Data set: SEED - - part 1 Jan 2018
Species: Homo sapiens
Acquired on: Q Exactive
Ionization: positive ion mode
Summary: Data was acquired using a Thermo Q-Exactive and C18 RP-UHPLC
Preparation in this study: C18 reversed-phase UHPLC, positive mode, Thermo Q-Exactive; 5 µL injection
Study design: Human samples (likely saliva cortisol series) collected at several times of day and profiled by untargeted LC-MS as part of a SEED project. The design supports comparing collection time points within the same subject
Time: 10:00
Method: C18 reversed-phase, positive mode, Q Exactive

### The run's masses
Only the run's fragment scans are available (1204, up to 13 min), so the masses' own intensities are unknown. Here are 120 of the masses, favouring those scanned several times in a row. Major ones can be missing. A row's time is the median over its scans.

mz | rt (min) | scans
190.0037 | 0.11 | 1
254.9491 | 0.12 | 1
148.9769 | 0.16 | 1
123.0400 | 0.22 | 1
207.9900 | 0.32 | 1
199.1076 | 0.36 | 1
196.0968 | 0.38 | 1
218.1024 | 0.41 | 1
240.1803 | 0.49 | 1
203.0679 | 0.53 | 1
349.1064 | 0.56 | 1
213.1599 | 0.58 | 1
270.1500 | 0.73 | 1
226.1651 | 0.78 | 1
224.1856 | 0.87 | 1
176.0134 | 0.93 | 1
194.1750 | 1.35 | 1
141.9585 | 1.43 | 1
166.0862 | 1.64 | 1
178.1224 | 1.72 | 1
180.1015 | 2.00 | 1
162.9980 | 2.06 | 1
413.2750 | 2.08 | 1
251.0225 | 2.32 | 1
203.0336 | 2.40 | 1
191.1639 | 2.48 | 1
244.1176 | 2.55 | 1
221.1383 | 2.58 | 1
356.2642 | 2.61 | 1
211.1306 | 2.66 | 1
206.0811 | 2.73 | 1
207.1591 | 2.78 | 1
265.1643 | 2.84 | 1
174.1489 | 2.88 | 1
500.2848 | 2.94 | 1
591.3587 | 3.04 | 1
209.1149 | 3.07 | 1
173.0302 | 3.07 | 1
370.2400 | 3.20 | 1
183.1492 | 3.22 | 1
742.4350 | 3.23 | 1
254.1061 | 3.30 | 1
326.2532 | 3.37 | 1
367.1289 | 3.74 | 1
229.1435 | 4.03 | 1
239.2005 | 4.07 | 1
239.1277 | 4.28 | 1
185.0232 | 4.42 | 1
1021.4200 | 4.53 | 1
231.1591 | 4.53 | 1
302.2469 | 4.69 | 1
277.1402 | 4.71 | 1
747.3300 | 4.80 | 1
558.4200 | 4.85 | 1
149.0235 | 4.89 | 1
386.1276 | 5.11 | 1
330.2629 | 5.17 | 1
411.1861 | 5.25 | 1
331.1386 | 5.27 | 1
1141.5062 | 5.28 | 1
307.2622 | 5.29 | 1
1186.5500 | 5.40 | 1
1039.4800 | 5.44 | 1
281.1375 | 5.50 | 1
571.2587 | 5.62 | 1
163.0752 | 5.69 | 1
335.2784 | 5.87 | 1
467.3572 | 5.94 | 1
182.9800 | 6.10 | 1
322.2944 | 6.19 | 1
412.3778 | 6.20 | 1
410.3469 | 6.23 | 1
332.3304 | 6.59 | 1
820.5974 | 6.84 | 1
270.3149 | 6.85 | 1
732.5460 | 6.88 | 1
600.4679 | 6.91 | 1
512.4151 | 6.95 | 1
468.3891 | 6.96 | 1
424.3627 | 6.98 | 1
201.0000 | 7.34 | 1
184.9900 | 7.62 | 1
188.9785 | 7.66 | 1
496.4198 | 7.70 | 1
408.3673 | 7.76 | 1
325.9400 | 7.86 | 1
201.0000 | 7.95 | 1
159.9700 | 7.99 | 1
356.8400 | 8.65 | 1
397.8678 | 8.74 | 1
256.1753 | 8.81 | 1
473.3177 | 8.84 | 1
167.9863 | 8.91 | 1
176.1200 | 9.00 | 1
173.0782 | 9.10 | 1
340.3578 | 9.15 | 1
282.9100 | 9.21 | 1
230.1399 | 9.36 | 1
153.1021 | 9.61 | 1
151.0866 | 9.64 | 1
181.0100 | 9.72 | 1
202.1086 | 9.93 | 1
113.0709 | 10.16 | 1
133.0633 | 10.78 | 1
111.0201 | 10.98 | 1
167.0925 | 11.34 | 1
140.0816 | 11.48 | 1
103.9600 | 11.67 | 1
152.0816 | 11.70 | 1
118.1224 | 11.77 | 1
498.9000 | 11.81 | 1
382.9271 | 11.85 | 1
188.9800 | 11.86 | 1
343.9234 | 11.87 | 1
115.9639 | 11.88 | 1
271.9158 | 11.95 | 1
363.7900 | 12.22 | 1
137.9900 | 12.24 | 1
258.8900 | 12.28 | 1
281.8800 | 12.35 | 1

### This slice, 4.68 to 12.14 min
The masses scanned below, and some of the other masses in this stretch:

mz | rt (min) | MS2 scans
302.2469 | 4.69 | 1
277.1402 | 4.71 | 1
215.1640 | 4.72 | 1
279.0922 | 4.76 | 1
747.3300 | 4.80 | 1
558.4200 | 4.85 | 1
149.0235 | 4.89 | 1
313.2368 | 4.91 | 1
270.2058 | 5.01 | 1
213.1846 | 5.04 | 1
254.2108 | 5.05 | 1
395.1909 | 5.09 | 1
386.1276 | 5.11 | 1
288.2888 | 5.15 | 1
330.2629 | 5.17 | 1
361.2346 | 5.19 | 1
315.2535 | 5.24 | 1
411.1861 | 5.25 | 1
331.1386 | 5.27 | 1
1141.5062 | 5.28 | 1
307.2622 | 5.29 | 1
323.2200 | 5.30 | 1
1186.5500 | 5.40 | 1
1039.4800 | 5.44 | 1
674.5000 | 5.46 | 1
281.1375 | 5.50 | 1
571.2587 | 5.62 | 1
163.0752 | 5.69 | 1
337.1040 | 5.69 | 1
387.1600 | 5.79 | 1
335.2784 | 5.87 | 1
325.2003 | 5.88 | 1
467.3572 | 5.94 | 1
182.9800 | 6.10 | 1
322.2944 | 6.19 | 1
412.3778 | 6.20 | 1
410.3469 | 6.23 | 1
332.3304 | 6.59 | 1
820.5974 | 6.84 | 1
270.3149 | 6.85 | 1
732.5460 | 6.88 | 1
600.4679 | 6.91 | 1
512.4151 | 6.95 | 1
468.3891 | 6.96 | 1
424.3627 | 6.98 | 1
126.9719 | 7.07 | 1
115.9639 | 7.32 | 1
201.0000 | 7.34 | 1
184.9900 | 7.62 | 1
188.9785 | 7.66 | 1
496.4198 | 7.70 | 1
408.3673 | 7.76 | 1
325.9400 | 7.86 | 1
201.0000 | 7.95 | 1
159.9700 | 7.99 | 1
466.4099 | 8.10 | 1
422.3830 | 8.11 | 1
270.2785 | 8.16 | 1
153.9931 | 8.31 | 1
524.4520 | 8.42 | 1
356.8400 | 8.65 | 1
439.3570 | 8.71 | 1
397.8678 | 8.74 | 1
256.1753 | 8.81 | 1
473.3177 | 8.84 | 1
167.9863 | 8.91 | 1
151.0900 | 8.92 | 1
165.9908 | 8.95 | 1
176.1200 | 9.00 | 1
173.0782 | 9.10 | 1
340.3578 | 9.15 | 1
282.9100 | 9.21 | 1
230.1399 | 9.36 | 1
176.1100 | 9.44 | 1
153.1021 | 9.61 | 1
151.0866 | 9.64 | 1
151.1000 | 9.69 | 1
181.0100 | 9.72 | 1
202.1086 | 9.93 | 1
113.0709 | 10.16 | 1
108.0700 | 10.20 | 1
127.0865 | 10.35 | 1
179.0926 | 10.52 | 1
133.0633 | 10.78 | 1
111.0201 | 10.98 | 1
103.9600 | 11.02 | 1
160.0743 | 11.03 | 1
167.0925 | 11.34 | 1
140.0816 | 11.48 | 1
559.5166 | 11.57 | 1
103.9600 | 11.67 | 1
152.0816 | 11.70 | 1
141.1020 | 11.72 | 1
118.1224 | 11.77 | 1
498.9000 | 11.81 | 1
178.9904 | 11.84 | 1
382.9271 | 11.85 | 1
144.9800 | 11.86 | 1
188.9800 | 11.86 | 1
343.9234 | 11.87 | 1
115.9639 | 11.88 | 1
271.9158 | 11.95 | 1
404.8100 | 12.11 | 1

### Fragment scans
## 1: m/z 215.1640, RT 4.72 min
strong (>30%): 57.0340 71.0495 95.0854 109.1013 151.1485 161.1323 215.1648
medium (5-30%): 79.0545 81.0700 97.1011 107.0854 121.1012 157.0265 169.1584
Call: Peaks explained: 95.0854 C7H11+, 57.0340 C3H5O+. Likely formula C12H22O3 ([M+H]+, ion C12H23O3+).
Chance of each structure for C12H22O3 [M+H]+:
  10-oxododecanoic acid, CCC(=O)CCCCCCCCC(=O)O 25%
  something else 75%

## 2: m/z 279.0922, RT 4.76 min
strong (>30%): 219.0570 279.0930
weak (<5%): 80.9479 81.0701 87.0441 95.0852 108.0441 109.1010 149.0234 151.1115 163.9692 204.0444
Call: Ion formula C18H16OP+; adduct and structure open.

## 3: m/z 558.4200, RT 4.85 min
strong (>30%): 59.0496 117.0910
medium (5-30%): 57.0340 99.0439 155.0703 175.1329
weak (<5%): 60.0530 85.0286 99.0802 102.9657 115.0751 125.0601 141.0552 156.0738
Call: Fragments: 117.0910 C6H13O2+, 59.0496 C3H7O+. PPG (9), CC(O)COC(C)COC(C)COC(C)COC(C)COC(C)COC(C)COC(C)COC(C)CO; C27H56O10, [M+NH4]+. No standard was run. Class: Organooxygen compounds.
Chance of each structure for C27H56O10 [M+NH4]+:
  PPG (9), CC(O)COC(C)COC(C)COC(C)COC(C)COC(C)COC(C)COC(C)COC(C)CO 96%
  something else 4%

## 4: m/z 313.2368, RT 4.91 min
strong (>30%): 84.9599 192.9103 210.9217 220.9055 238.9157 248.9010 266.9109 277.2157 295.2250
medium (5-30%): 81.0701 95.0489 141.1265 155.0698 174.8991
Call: Losses from the precursor: 2 H2O to 277.2157. Ion formula C18H33O4+; adduct and structure open. This scan alone may not settle the call. Much of the strong signal is not assigned to this ion.

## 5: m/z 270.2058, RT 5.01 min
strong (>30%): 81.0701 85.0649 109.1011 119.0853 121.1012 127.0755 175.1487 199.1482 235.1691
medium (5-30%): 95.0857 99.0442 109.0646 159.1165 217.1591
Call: Fragment formulas: 235.1691 C15H23O2+, 121.1012 C9H13+, 119.0853 C9H11+. Likely formula C15H24O3 ([M+NH4]+, ion C15H28NO3+).

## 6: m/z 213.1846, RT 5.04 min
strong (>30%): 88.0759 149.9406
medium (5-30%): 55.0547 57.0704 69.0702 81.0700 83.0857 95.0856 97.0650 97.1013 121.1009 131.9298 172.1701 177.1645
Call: Fragment formulas: 97.1013 C7H13+, 95.0856 C7H11+, 83.0857 C6H11+, 81.0700 C6H9+, 69.0702 C5H9+, 57.0704 C4H9+. Ion formula C13H25O2+; adduct and structure open. Much of the strong signal is not assigned to this ion.

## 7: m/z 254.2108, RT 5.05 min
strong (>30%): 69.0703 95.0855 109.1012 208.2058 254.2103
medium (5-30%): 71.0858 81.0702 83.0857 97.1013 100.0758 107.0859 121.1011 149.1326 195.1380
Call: Assigned product ions: 208.2058 C14H26N+, 121.1011 C9H13+, 109.1012 C8H13+, 95.0855 C7H11+, 81.0702 C6H9+, 69.0703 C5H9+. Ion formula C15H28NO2+; adduct and structure open.

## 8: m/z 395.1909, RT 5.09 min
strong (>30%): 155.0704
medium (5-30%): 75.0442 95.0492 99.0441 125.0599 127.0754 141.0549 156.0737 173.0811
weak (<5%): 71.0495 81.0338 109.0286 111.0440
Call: Assigned product ions: 155.0704 C8H11O3+, 99.0441 C5H7O2+. Likely formula C17H30O10 ([M+H]+, ion C17H31O10+).
Chance of each structure for C17H30O10 [M+H]+:
  COCC1OC(OC2C3COC(O3)C(OC)C2OC)C(OC)C(OC)C1O (in silico) 10%
  COCC1OC(OC2C3COC(O3)C(O)C2OC)C(OC)C(OC)C1OC (in silico) 3%
  COCC1OC(OC2C=C(OC)C(O)OC2CO)C(OC)C(OC)C1OC 3%
  COCC1OC(OC2C3COC(O3)C(OC)C2OC)C(O)C(OC)C1OC (in silico) 3%
  something else 81%

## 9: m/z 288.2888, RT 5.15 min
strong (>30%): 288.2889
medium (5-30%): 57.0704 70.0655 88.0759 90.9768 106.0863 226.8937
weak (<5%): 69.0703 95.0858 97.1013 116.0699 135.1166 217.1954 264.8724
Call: Ion formula C17H38NO2+; adduct and structure open. This scan alone may not settle the call.

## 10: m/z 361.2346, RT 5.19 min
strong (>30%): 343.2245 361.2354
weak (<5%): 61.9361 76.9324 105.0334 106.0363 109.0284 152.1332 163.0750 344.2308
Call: Losses from the precursor: H2O to 343.2245. Fragment formulas: 343.2245 C20H32NaO3+, 163.0750 C10H11O2+, 109.0284 C6H5O2+, 105.0334 C7H5O+. Likely formula C20H34O4 ([M+Na]+, ion C20H34NaO4+).

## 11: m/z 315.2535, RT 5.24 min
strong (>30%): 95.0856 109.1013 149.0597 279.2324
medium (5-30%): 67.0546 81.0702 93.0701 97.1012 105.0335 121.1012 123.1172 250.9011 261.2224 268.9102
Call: Losses from the precursor: 2 H2O to 279.2324, 3 H2O to 261.2224. Fragments: 279.2324 C18H31O2+, 109.1013 C8H13+, 95.0856 C7H11+. Ion formula C18H35O4+; adduct and structure open.

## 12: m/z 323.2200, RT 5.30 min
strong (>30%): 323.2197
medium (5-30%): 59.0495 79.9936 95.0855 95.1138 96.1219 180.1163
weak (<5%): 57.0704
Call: Small ions: 95.0855 C7H11+, 59.0495 C3H7O+. Formula: undetermined. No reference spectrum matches.

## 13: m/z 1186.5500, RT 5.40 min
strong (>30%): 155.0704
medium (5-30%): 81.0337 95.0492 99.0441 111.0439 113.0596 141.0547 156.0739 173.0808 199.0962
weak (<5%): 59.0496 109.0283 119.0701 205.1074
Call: Small ions: 173.0808 C8H13O4+, 155.0704 C8H11O3+, 141.0547 C7H9O3+, 99.0441 C5H7O2+, 95.0492 C6H7O+. Formula: undetermined. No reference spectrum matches.

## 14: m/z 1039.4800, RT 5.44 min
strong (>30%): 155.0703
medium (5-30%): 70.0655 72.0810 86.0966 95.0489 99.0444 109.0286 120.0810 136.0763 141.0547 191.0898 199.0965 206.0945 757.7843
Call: Small ions: 155.0703 C8H11O3+, 141.0547 C7H9O3+, 120.0810 C8H10N+, 99.0444 C5H7O2+, 86.0966 C5H12N+. Often a marker: 120.0810 (phenylalanine immonium), 86.0966 (leucine or isoleucine immonium); isomers are possible. Formula: undetermined. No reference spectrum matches.

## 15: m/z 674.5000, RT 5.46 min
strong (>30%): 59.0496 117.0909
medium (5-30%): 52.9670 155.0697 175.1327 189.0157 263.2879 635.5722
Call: Small ions: 117.0909 C6H13O2+, 59.0496 C3H7O+. Formula: undetermined. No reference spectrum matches.

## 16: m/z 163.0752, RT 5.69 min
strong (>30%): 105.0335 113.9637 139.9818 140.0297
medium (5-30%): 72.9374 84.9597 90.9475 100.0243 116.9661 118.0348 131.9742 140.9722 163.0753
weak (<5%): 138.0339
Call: Ion formula probably C10H11O2+. May be an in-source fragment. Much of the strong signal is not assigned to this ion.

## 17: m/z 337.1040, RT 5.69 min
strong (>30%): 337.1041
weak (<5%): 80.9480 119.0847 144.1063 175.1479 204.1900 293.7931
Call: Ion formula probably C18H18NaO5+. Another ion of the same compound would help confirm this.

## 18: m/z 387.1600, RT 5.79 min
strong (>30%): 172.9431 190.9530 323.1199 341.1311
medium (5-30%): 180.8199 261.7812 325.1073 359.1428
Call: Candidate ion formulas, none certain: C19H29Cl2N2O2+ 0.18. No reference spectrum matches.

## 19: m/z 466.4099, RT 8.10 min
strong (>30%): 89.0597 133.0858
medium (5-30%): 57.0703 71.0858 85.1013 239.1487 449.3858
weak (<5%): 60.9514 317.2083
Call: Assigned ions: 239.1487 C10H23O6+, 85.1013 C6H13+, 71.0858 C5H11+, 57.0703 C4H9+. [M+NH4]+ of C25H52O6; a weak lead is CCCCCCCCCCCCCCCOCCOCCOCCOCCOCCO or something close to it. Class: Organooxygen compounds.

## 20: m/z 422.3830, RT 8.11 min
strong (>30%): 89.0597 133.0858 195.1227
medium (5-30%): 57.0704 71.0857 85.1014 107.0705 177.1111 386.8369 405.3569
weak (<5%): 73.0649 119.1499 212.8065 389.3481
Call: Losses from the precursor: NH3 to 405.3569. Assigned ions: 405.3569 C23H49O5+, 195.1227 C8H19O5+, 71.0857 C5H11+. [M+NH4]+ of C23H48O5; probably 2-[2-[2-(2-pentadecoxyethoxy)ethoxy]ethoxy]ethanol, CCCCCCCCCCCCCCCOCCOCCOCCOCCO or a near isomer.

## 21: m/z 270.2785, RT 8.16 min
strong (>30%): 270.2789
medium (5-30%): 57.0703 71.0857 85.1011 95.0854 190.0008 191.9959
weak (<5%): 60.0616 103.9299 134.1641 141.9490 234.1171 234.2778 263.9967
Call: Ion formula C17H36NO+; adduct and structure open. This scan alone may not settle the call.

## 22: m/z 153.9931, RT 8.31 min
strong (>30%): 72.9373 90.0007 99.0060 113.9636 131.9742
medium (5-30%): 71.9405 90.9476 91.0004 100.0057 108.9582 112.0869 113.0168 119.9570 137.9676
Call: Likely inorganic or metal-containing ion.

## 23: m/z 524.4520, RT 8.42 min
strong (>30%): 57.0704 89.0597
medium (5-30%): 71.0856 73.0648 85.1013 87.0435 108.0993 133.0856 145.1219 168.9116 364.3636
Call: Fragments: 145.1219 C8H17O2+, 57.0704 C4H9+. [M+NH4]+ of C28H58O7; a weak lead is CCCCCCCCCCCCCCCCOCCOCCOCCOCCOCCOCCO or something close to it. Class: Organooxygen compounds.

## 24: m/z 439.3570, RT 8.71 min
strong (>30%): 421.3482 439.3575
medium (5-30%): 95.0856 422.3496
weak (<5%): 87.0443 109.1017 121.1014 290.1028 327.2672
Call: Assigned product ions: 109.1017 C8H13+, 95.0856 C7H11+, 87.0443 C4H7O2+. Ion formula C30H47O2+; adduct and structure open.

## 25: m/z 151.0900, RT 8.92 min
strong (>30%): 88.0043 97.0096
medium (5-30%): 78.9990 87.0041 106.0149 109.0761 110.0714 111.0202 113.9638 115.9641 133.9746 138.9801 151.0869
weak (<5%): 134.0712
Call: Formula: undetermined. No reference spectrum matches.

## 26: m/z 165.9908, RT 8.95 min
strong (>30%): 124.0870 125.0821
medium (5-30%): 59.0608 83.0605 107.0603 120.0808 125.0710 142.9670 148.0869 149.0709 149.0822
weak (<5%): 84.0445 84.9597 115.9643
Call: Formula: undetermined. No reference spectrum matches.

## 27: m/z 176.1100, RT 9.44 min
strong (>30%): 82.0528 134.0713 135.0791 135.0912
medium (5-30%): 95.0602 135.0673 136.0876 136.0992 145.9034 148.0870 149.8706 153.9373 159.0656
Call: Formula: undetermined. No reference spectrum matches.

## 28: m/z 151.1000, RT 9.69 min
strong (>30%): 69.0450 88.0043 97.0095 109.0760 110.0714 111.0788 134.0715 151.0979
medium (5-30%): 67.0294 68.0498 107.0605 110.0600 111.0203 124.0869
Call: Small ions: 110.0600 C6H8NO+, 69.0450 C3H5N2+, 68.0498 C4H6N+, 67.0294 C3H3N2+. Formula: undetermined. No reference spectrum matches.

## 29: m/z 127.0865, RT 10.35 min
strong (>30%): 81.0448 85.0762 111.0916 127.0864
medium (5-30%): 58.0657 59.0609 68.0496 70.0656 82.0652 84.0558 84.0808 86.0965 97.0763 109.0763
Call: Losses from the precursor: H2O to 109.0763, C2H2O to 85.0762, C2H6O to 81.0448. Fragment formulas: 85.0762 C4H9N2+, 81.0448 C4H5N2+, 70.0656 C4H8N+, 59.0609 C2H7N2+. Ion formula C6H11N2O+; adduct and structure open.

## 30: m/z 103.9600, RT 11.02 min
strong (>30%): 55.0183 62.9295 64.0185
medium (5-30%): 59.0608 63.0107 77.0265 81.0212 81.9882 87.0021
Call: Formula: undetermined. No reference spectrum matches.

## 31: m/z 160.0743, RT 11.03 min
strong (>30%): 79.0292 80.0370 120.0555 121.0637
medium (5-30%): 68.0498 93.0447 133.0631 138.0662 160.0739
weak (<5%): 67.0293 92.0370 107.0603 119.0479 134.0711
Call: Losses from the precursor: HCN to 133.0631. Small ions: 120.0555 C6H6N3+, 93.0447 C5H5N2+, 68.0498 C4H6N+. Formula: undetermined. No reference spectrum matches.

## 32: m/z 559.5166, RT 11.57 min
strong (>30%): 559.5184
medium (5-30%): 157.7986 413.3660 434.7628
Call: Ion formula C34H68N2NaO2+; adduct and structure open. Another ion of the same compound would help confirm this.

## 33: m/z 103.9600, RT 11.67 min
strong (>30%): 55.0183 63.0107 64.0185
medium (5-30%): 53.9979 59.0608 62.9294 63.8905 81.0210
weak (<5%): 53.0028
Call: Formula: undetermined. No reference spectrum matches.

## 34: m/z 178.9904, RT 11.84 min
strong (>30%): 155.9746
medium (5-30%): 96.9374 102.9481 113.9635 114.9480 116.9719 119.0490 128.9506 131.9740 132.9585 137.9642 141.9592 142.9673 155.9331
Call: Likely inorganic or metal-containing ion. This scan alone may not settle the call.

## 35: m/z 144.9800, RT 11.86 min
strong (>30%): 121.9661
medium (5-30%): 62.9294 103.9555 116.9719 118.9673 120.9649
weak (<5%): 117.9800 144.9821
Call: Likely inorganic or metal-containing ion.

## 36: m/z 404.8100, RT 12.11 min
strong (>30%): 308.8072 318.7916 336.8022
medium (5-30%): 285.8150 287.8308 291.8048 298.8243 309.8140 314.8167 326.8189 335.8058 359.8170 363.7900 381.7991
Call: Likely inorganic or metal-containing ion.

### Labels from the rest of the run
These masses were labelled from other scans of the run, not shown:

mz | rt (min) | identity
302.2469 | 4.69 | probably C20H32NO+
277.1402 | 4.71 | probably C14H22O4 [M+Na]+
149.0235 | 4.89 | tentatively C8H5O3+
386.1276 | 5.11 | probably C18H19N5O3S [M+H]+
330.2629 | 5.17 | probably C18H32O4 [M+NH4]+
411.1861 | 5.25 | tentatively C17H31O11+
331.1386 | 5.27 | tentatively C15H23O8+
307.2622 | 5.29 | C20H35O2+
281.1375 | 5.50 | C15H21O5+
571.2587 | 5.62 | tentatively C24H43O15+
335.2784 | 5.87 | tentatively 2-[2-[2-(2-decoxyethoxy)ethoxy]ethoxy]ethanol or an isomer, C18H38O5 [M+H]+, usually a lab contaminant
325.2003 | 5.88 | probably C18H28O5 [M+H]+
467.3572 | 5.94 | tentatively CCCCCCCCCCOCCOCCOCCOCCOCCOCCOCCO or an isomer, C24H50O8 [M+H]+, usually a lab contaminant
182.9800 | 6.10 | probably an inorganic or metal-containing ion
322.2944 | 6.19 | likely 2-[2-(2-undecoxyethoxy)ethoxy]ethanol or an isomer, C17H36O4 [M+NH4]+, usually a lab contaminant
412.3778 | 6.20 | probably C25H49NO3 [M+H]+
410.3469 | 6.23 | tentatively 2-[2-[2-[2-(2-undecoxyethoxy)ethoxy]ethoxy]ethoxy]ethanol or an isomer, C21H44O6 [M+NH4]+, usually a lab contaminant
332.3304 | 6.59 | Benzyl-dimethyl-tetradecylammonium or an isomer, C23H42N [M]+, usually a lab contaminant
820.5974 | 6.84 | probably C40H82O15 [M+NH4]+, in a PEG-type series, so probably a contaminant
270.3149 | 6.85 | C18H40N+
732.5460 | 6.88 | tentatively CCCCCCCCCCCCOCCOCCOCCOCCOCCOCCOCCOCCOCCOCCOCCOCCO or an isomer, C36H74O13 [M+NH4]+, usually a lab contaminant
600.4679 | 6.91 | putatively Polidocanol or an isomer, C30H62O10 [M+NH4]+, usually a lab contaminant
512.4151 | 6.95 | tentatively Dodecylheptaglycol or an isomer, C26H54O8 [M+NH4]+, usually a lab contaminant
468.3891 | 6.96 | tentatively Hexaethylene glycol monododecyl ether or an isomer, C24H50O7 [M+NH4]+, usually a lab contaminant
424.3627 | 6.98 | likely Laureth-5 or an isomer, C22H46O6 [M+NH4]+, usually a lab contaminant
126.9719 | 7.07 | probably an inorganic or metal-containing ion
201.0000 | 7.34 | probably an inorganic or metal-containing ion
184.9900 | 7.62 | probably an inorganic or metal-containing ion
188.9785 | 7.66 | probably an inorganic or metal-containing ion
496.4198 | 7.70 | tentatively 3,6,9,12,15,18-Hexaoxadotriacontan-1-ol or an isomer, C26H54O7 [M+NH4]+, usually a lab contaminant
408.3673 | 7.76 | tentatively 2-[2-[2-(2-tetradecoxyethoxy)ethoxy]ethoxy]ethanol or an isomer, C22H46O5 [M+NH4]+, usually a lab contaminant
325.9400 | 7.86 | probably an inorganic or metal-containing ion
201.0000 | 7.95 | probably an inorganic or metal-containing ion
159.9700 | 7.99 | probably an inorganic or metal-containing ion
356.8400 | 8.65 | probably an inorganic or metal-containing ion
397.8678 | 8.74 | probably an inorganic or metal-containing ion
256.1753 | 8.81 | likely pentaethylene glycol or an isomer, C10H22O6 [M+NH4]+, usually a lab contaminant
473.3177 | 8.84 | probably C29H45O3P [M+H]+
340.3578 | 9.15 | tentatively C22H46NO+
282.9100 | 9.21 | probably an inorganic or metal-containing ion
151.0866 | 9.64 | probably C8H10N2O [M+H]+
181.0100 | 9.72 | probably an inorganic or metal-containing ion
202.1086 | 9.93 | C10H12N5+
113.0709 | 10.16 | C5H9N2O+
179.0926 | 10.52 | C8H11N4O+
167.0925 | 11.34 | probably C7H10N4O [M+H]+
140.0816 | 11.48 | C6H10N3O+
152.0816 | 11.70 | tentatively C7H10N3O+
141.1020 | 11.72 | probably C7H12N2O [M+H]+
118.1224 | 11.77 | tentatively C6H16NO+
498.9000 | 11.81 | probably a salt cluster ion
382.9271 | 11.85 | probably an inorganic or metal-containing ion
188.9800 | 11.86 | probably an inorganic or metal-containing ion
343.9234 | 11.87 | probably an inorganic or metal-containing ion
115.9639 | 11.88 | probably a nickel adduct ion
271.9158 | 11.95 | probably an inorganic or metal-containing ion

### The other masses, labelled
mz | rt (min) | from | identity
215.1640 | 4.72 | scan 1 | probably C12H22O3 [M+H]+
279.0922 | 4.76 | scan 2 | probably C18H16OP+
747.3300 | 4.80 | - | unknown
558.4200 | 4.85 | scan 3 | PPG (9), C27H56O10 [M+NH4]+, usually a lab contaminant
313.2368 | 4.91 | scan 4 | probably C18H33O4+ (the spectrum may be mixed)
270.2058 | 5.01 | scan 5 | probably C15H24O3 [M+NH4]+
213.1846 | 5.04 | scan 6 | probably C13H25O2+ (the spectrum may be mixed)
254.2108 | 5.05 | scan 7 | C15H28NO2+
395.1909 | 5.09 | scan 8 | probably C17H30O10 [M+H]+
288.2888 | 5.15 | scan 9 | probably C17H38NO2+
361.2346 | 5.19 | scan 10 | probably C20H34O4 [M+Na]+
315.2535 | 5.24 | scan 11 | C18H35O4+
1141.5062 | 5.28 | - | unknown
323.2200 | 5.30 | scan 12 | unknown
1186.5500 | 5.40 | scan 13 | unknown
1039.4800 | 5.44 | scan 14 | unknown
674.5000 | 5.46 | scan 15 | unknown
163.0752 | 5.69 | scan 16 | tentatively C10H11O2+ (the spectrum may be mixed)
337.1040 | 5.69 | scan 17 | tentatively C18H18NaO5+
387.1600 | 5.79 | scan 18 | unknown
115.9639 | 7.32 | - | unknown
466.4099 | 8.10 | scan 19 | tentatively CCCCCCCCCCCCCCCOCCOCCOCCOCCOCCO or an isomer, C25H52O6 [M+NH4]+, usually a lab contaminant
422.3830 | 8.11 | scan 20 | likely 2-[2-[2-(2-pentadecoxyethoxy)ethoxy]ethoxy]ethanol or an isomer, C23H48O5 [M+NH4]+, usually a lab contaminant
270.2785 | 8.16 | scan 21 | probably C17H36NO+
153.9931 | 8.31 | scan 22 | probably an inorganic or metal-containing ion
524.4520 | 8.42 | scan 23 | tentatively CCCCCCCCCCCCCCCCOCCOCCOCCOCCOCCOCCO or an isomer, C28H58O7 [M+NH4]+, usually a lab contaminant
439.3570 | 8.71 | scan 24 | probably C30H47O2+
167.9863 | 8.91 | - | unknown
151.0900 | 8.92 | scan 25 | unknown
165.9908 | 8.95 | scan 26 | unknown
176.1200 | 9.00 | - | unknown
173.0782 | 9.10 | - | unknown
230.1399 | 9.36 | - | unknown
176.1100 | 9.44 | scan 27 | unknown
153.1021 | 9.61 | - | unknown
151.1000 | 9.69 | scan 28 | unknown
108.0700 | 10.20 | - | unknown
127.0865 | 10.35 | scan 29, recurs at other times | C6H11N2O+ (perhaps background, or a peak's tail)
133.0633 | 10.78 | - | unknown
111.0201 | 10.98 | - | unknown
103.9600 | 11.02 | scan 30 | unknown
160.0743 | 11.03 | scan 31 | unknown
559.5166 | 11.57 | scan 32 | probably C34H68N2NaO2+
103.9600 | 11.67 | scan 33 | unknown
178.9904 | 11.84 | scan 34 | probably an inorganic or metal-containing ion
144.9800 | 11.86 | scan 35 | probably an inorganic or metal-containing ion
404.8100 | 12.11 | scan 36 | probably an inorganic or metal-containing ion